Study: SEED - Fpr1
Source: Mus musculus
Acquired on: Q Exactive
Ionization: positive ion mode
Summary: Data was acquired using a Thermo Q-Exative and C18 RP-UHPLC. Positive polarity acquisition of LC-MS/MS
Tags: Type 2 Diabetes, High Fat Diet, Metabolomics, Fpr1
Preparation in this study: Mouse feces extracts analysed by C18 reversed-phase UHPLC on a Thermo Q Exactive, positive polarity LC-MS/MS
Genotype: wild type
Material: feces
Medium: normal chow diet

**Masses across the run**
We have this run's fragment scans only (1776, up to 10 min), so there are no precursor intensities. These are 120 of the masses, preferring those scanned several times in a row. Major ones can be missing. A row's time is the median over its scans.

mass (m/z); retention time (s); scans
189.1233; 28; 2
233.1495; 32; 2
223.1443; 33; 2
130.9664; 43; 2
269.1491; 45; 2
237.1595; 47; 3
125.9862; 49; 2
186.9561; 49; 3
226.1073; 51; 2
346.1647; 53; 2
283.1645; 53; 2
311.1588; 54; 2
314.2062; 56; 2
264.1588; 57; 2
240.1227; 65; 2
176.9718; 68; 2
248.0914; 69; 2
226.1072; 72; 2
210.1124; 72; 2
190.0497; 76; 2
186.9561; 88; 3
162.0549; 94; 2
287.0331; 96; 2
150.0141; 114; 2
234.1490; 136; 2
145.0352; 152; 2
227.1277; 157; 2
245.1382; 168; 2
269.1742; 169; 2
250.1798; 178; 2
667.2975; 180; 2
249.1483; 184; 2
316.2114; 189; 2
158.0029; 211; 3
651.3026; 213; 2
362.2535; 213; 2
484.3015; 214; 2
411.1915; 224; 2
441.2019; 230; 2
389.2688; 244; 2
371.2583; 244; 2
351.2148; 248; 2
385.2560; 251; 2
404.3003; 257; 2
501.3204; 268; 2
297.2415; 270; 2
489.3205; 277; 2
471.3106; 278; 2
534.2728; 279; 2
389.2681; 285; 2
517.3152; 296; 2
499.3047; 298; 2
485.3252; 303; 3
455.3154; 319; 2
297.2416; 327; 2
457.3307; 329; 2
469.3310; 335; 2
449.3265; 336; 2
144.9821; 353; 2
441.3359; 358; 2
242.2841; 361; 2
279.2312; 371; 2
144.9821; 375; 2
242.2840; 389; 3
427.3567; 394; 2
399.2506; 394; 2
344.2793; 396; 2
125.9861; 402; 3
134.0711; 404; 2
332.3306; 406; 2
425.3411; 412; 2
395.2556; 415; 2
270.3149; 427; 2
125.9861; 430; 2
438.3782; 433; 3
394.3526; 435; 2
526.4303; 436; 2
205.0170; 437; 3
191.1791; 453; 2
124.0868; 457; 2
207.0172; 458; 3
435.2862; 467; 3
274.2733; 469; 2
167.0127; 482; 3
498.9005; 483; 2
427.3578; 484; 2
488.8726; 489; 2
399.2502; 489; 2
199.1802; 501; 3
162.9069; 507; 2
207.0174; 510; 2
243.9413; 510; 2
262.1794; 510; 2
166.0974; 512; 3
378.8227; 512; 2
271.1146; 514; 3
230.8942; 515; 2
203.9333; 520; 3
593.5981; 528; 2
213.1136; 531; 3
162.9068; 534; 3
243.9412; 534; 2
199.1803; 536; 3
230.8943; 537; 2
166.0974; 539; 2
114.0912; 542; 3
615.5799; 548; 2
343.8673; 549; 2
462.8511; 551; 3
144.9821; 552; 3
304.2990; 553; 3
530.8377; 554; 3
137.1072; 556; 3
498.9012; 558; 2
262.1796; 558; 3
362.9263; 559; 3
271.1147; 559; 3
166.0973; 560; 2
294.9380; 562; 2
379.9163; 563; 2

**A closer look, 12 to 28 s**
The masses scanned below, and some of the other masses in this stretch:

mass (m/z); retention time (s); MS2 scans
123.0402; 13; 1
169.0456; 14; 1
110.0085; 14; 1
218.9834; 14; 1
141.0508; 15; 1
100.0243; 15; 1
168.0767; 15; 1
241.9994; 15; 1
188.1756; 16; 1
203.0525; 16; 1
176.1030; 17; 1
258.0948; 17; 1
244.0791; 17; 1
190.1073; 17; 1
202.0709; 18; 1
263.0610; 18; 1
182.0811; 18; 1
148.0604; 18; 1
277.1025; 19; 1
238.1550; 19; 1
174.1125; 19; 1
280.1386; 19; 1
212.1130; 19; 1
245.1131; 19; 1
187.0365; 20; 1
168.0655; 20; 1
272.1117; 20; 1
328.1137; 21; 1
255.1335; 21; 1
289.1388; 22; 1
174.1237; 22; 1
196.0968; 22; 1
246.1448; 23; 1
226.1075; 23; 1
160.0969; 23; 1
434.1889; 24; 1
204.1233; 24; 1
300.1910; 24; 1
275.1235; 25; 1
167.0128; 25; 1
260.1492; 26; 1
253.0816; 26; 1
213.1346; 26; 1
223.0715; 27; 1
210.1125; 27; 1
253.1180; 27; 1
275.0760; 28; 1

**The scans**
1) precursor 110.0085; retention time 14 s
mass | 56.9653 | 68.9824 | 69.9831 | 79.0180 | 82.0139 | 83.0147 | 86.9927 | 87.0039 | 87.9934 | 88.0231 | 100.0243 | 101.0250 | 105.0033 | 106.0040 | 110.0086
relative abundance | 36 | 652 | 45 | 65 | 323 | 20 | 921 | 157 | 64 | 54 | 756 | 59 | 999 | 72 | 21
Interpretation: Likely magnesium adduct ion: MgC3H4NO2+.

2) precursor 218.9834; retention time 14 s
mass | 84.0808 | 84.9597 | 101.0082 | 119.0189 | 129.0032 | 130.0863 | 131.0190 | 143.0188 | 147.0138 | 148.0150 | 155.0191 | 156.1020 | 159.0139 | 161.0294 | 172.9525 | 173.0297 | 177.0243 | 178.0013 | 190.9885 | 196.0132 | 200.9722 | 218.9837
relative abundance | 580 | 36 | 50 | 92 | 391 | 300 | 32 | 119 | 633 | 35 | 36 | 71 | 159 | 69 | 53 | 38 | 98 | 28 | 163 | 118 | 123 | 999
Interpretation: Best ion formula, uncertain: C7H4N2NaO3S+. The call may need more than this one scan. Some main peaks are unassigned, so the spectrum may be mixed.

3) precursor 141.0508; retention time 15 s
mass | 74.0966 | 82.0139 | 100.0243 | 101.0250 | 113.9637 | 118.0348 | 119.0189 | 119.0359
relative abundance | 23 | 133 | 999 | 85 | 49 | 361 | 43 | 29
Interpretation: Likely magnesium adduct ion: MgC4H9N2O2+.

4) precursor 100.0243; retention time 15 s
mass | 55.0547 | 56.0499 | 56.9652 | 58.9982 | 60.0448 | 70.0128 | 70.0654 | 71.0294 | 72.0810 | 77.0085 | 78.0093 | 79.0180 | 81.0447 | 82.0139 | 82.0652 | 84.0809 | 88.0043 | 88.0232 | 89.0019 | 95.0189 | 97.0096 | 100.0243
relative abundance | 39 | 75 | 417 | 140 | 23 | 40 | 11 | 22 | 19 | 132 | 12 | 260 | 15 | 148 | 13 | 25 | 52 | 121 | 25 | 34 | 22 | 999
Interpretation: Likely magnesium adduct ion: MgC2H6NO2+.

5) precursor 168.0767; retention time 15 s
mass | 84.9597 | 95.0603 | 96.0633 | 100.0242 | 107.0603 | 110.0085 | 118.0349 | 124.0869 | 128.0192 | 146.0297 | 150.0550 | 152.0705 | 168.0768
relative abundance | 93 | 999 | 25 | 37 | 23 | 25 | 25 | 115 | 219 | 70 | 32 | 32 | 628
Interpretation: [M+H]+ of C7H9N3O2, probably Spinacine, O=C(O)C1Cc2[nH]cnc2CN1. Likely class: Carboxylic acids and derivatives.
Chance of each structure for C7H9N3O2 [M+H]+: 0.82 Spinacine, O=C(O)C1Cc2[nH]cnc2CN1; 0.18 something else
Peak assignments: 95.0603 C5H7N2+; 124.0869 C6H10N3+; 168.0768 C7H10N3O2+ precursor

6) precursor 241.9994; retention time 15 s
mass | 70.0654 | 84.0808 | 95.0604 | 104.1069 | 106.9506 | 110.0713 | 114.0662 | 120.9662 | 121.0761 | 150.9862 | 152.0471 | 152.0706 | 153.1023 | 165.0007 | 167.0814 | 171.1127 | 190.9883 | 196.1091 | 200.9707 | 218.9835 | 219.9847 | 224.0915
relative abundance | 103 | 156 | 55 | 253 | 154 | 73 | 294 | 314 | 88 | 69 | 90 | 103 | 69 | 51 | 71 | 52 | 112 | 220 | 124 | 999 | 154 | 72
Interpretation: Reads as inorganic or metal-containing ion. This scan alone may not settle the call.

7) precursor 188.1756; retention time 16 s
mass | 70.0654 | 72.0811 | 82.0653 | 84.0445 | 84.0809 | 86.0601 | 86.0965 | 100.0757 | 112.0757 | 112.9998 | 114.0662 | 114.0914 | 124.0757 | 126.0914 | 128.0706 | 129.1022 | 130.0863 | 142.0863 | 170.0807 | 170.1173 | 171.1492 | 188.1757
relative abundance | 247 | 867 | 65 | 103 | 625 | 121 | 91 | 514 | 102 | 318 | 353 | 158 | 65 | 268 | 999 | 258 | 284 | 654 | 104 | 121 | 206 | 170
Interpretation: Ion C9H22N3O+, likely [M+H]+ of C9H21N3O; structure open.

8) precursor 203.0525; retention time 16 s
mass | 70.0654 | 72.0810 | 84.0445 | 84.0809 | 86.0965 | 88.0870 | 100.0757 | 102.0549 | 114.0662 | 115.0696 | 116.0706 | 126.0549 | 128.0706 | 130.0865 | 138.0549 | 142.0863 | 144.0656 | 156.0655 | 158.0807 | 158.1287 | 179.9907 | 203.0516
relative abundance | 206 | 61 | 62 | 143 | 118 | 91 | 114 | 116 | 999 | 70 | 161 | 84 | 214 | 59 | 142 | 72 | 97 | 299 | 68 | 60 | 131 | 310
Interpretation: By mass alone: 138.0549 C7H8NO2+, 126.0549 C6H8NO2+, 84.0445 C4H6NO+.

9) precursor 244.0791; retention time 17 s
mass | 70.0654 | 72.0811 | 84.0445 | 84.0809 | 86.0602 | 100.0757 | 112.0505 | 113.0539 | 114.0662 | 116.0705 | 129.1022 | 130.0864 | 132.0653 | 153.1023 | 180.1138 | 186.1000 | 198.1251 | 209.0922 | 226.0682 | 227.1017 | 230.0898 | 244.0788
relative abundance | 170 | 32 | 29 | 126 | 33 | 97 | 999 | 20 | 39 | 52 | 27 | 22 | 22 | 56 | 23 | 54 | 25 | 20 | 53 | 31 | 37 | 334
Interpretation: Ion C8H15NNaO6+, likely [M+Na]+ of C8H15NO6; structure open.

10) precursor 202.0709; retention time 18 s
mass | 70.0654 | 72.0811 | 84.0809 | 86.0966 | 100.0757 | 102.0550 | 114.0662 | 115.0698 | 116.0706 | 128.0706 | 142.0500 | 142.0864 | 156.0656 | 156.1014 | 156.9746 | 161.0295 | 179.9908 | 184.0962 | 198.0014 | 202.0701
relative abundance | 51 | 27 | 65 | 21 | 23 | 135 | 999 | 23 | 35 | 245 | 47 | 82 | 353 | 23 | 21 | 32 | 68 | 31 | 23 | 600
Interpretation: Composition C8H12NO5+; not identified further.

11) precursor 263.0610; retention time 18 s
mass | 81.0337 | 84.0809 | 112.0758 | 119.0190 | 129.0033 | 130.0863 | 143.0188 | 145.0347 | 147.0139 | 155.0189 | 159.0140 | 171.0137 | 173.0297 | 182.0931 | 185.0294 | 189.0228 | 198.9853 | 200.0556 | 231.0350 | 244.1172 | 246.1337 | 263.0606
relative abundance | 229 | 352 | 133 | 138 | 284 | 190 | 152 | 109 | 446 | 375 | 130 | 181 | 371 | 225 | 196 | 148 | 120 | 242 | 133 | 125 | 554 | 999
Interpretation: Losses from the precursor: CH4O to 231.0350.

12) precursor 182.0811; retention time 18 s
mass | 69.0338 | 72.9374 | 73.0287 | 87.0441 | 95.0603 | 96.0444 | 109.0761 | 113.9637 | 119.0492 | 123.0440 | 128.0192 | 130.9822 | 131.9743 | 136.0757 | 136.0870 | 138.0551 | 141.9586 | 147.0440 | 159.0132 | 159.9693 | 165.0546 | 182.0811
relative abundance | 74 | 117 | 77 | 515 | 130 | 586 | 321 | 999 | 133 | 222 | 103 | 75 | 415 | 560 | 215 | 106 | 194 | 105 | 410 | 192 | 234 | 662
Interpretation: Best ion formula, uncertain: C9H12NO3+.

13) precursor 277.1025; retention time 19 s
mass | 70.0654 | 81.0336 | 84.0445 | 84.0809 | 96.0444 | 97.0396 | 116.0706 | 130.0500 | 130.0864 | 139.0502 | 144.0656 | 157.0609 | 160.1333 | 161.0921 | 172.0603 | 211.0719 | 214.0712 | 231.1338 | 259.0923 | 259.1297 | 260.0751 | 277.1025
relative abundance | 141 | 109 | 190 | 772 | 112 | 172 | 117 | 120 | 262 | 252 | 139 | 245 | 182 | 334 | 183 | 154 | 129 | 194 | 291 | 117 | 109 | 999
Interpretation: [M+H]+ of C10H16N2O7; a weak lead is .gamma.-Glutamyl-L-glutamic Acid, NC(CCC(=O)NC(CCC(=O)O)C(=O)O)C(=O)O or something close to it. This scan alone may not settle the call.
Chance of each structure for C10H16N2O7 [M+H]+: 0.29 .gamma.-Glutamyl-L-glutamic Acid, NC(CCC(=O)NC(CCC(=O)O)C(=O)O)C(=O)O; 0.04 Glu-glu, NC(CCC(=O)O)C(=O)NC(CCC(=O)O)C(=O)O; 0.67 something else
Peak assignments: 70.0654 C4H8N+; 81.0336 C5H5O+; 84.0445 C4H6NO+; 84.0809 C5H10N+; 96.0444 C5H6NO+; 97.0396 C4H5N2O+; 116.0706 C5H10NO2+; 130.0500 C5H8NO3+; 130.0864 C6H12NO2+; 139.0502 C6H7N2O2+; 144.0656 C6H10NO3+; 157.0609 C6H9N2O3+; 161.0921 C6H13N2O3+; 172.0603 C7H10NO4+; 211.0719 C9H11N2O4+; 214.0712 C9H12NO5+; 259.0923 C10H15N2O6+; 277.1025 C10H17N2O7+ precursor

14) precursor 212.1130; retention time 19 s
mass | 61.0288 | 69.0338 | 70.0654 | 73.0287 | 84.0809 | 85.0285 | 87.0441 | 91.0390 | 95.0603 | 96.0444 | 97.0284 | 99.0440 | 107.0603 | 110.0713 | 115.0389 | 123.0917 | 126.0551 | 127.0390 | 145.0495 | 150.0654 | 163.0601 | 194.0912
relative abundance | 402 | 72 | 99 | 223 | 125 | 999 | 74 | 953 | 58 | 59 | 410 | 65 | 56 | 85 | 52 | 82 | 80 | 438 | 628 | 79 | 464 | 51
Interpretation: Likely Methyl beta-galactoside, COC1OC(CO)C(O)C(O)C1O or a close isomer (C7H14O6, [M+NH4]+). Likely class: Organooxygen compounds.
Peak assignments: 61.0288 C2H5O2+; 69.0338 C4H5O+; 73.0287 C3H5O2+; 85.0285 C4H5O2+; 87.0441 C4H7O2+; 91.0390 C3H7O3+; 97.0284 C5H5O2+; 99.0440 C5H7O2+; 115.0389 C5H7O3+; 127.0390 C6H7O3+; 145.0495 C6H9O4+; 163.0601 C6H11O5+

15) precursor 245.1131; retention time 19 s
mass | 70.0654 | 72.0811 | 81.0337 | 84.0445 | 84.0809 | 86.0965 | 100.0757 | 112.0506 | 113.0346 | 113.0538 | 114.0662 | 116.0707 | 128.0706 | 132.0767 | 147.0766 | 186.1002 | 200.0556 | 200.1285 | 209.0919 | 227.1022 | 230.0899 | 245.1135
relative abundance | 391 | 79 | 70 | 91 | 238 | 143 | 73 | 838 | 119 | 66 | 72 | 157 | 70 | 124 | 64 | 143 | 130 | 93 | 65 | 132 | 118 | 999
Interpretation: Best ion formula, uncertain: C10H17N2O5+.
Chance of each structure for C10H16N2O5 [M+H]+: 0.11 Prolylglutamic acid, O=C(O)CCC(NC(=O)C1CCCN1)C(=O)O; 0.89 something else
Peak assignments: 70.0654 C4H8N+; 72.0811 C4H10N+; 81.0337 C5H5O+; 84.0445 C4H6NO+; 84.0809 C5H10N+; 86.0965 C5H12N+; 100.0757 C5H10NO+; 113.0346 C4H5N2O2+; 116.0707 C5H10NO2+; 128.0706 C6H10NO2+; 147.0766 C5H11N2O3+; 200.0556 C8H10NO5+; 209.0919 C10H13N2O3+; 227.1022 C10H15N2O4+; 230.0899 C9H14N2O5+•; 245.1135 C10H17N2O5+ precursor

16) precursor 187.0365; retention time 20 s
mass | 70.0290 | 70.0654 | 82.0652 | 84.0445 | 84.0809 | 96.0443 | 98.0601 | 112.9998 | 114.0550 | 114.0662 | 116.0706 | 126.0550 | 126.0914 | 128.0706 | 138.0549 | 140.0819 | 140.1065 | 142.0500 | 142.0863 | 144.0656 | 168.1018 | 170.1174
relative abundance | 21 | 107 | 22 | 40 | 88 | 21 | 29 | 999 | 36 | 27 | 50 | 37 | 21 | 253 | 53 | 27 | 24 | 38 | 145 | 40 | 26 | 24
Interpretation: By mass alone: 70.0654 C4H8N+.

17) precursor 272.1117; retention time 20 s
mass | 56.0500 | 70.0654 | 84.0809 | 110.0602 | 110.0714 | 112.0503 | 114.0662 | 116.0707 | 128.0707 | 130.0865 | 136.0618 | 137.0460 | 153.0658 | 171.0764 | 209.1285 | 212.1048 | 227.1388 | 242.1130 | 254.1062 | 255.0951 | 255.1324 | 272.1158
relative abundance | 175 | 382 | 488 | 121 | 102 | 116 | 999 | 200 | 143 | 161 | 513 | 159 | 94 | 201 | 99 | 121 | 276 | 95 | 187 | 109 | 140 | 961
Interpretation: Tentative formulas, best first: C6H19N5O5P+ 0.11. Losses from the precursor: C6H10O5 to 110.0602. By mass alone: 153.0658 C7H9N2O2+, 136.0618 C5H6N5+, 130.0865 C6H12NO2+, 128.0707 C6H10NO2+, 116.0707 C5H10NO2+, 114.0662 C4H8N3O+, 112.0503 C4H6N3O+, 110.0714 C5H8N3+, 110.0602 C6H8NO+, 84.0809 C5H10N+, 70.0654 C4H8N+, 56.0500 C3H6N+.

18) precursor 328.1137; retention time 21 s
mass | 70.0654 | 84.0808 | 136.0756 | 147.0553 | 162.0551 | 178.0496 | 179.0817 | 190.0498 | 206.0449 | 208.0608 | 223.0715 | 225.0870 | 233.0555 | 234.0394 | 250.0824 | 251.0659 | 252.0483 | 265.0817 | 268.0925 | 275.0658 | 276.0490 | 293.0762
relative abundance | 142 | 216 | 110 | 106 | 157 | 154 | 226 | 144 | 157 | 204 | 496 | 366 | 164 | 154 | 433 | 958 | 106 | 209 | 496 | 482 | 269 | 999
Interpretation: Reads as metal adduct ion.

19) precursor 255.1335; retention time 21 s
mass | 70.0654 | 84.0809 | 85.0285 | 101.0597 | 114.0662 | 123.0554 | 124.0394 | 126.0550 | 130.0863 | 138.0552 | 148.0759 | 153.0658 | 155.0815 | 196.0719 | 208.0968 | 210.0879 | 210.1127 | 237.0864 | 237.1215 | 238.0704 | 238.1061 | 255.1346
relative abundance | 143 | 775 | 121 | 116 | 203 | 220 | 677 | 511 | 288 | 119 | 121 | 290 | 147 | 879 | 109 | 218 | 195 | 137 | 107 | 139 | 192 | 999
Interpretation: Ion C12H19N2O4+, likely [M+H]+ of C12H18N2O4; structure open. Likely class: Carboxylic acids and derivatives.
Chance of each structure for C12H18N2O4 [M+H]+: 0.23 Pyridosine, Cc1cc(=O)c(O)cn1CCCCC(N)C(=O)O; 0.06 Furosine, NC(CCCCNCC(=O)c1ccco1)C(=O)O; 0.71 something else
Peak assignments: 70.0654 C4H8N+; 84.0809 C5H10N+; 85.0285 C4H5O2+; 101.0597 C5H9O2+; 123.0554 C6H7N2O+; 124.0394 C6H6NO2+; 126.0550 C6H8NO2+; 130.0863 C6H12NO2+; 138.0552 C7H8NO2+; 148.0759 C9H10NO+; 153.0658 C7H9N2O2+; 155.0815 C7H11N2O2+; 208.0968 C11H14NO3+; 210.0879 C11H14O4+•; 210.1127 C11H16NO3+; 255.1346 C12H19N2O4+ precursor

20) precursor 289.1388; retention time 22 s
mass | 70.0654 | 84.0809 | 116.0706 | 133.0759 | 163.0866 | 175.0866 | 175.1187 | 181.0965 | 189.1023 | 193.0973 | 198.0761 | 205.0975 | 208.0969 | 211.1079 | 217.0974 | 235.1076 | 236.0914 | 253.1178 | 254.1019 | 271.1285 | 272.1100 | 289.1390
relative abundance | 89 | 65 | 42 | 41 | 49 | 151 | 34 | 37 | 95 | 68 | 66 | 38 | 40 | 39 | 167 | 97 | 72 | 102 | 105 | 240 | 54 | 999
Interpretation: Ion C12H21N2O6+, likely [M+H]+ of C12H20N2O6; structure open. Likely class: Diazines. This scan alone may not settle the call.
Chance of each structure for C12H20N2O6 [M+H]+: 0.08 4-[6-(2,3,4-trihydroxybutyl)pyrazin-2-yl]butane-1,2,3-triol, OCC(O)C(O)Cc1cncc(CC(O)C(O)CO)n1; 0.06 4-[5-(2,3,4-trihydroxybutyl)pyrazin-2-yl]butane-1,2,3-triol, OCC(O)C(O)Cc1cnc(CC(O)C(O)CO)cn1 (in silico); 0.04 1-[5-(3,4-dihydroxybutyl)pyrazin-2-yl]butane-1,2,3,4-tetrol, OCC(O)CCc1cnc(C(O)C(O)C(O)CO)cn1; 0.82 something else
Peak assignments: 70.0654 C4H8N+; 84.0809 C5H10N+; 116.0706 C5H10NO2+; 133.0759 C8H9N2+; 163.0866 C9H11N2O+; 175.0866 C10H11N2O+; 181.0965 C9H13N2O2+; 189.1023 C11H13N2O+; 193.0973 C10H13N2O2+; 198.0761 C9H12NO4+; 205.0975 C11H13N2O2+; 208.0969 C11H14NO3+; 211.1079 C10H15N2O3+; 217.0974 C12H13N2O2+; 235.1076 C12H15N2O3+; 236.0914 C12H14NO4+; 253.1178 C12H17N2O4+; 254.1019 C12H16NO5+; 271.1285 C12H19N2O5+; 289.1390 C12H21N2O6+ precursor

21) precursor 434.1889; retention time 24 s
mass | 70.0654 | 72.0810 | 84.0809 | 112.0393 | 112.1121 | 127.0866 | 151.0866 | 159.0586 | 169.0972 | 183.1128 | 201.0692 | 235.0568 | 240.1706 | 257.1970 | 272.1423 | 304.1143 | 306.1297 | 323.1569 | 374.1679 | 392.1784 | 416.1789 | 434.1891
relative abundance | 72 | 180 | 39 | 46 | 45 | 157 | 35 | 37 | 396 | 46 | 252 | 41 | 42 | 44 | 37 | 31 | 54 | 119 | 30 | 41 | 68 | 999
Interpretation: Ion C17H32N5O4S2+, likely [M+H]+ of C17H31N5O4S2; structure open. Likely class: Carboxylic acids and derivatives.
Peak assignments: 70.0654 C4H8N+; 72.0810 C4H10N+; 84.0809 C5H10N+; 112.0393 C5H6NO2+; 112.1121 C7H14N+; 127.0866 C6H11N2O+; 151.0866 C8H11N2O+; 159.0586 C6H11N2OS+; 169.0972 C8H13N2O2+; 183.1128 C9H15N2O2+; 240.1706 C12H22N3O2+; 257.1970 C12H25N4O2+; 272.1423 C12H22N3O2S+; 304.1143 C12H22N3O2S2+; 306.1297 C12H24N3O2S2+; 323.1569 C12H27N4O2S2+; 374.1679 C15H28N5O2S2+; 392.1784 C15H30N5O3S2+; 416.1789 C17H30N5O3S2+; 434.1891 C17H32N5O4S2+ precursor

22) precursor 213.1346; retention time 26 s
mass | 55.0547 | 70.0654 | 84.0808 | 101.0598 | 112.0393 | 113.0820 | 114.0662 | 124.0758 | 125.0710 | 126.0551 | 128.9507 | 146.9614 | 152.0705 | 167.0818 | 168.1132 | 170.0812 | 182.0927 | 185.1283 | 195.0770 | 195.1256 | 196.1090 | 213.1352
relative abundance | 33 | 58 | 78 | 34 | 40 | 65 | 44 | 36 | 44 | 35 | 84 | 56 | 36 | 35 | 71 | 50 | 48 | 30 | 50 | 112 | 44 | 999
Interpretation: Best ion formula, uncertain: C9H17N4O2+.
Peak assignments: 55.0547 C4H7+; 70.0654 C4H8N+; 84.0808 C5H10N+; 101.0598 C5H9O2+; 112.0393 C5H6NO2+; 113.0820 C4H9N4+; 114.0662 C4H8N3O+; 124.0758 C7H10NO+; 125.0710 C6H9N2O+; 126.0551 C6H8NO2+; 152.0705 C8H10NO2+; 167.0818 C8H11N2O2+; 168.1132 C8H14N3O+; 182.0927 C8H12N3O2+; 196.1090 C9H14N3O2+; 213.1352 C9H17N4O2+ precursor

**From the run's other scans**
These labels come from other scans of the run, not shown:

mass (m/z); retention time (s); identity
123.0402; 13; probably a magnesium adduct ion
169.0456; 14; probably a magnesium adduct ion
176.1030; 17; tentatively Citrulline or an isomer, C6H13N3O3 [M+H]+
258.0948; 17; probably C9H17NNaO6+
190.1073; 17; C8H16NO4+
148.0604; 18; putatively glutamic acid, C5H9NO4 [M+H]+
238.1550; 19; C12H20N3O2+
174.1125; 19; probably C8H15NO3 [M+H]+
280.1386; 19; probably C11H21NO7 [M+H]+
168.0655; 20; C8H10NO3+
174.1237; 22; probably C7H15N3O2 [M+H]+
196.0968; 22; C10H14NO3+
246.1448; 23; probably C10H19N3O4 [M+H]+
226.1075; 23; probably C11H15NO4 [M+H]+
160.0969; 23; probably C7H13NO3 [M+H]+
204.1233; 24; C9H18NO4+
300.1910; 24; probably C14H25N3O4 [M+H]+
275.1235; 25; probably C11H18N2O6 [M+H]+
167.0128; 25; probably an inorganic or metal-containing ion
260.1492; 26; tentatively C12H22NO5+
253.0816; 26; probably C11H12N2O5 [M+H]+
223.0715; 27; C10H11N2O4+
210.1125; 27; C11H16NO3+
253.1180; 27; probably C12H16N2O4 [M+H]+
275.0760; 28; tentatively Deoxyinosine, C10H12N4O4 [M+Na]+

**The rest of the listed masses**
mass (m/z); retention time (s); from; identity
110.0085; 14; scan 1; probably a magnesium adduct ion
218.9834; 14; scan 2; tentatively C7H4N2NaO3S+ (the spectrum may be mixed)
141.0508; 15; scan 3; probably a magnesium adduct ion
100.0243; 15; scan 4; probably a magnesium adduct ion
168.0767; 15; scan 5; likely Spinacine, C7H9N3O2 [M+H]+
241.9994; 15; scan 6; probably an inorganic or metal-containing ion
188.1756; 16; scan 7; probably C9H21N3O [M+H]+
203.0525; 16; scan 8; no label
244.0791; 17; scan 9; probably C8H15NO6 [M+Na]+
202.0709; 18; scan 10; probably C8H12NO5+
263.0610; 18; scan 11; no label
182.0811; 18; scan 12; tentatively C9H12NO3+
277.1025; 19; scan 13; tentatively .gamma.-Glutamyl-L-glutamic Acid or an isomer, C10H16N2O7 [M+H]+
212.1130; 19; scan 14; likely Methyl beta-galactoside or an isomer, C7H14O6 [M+NH4]+
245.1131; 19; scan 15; tentatively C10H17N2O5+
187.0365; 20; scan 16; no label
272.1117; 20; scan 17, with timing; probably [M+H-NH3]+ of the molecule that gives 289.1388 (C12H20N2O6)
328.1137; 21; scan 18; probably a metal adduct ion
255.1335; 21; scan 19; probably C12H18N2O4 [M+H]+
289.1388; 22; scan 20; probably C12H20N2O6 [M+H]+
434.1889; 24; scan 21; probably C17H31N5O4S2 [M+H]+
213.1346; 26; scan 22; tentatively C9H17N4O2+

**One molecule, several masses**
- At 22 s, 2 masses probably come from one molecule, C12H20N2O6: 289.1388 [M+H]+ and 272.1117 [M+H-NH3]+.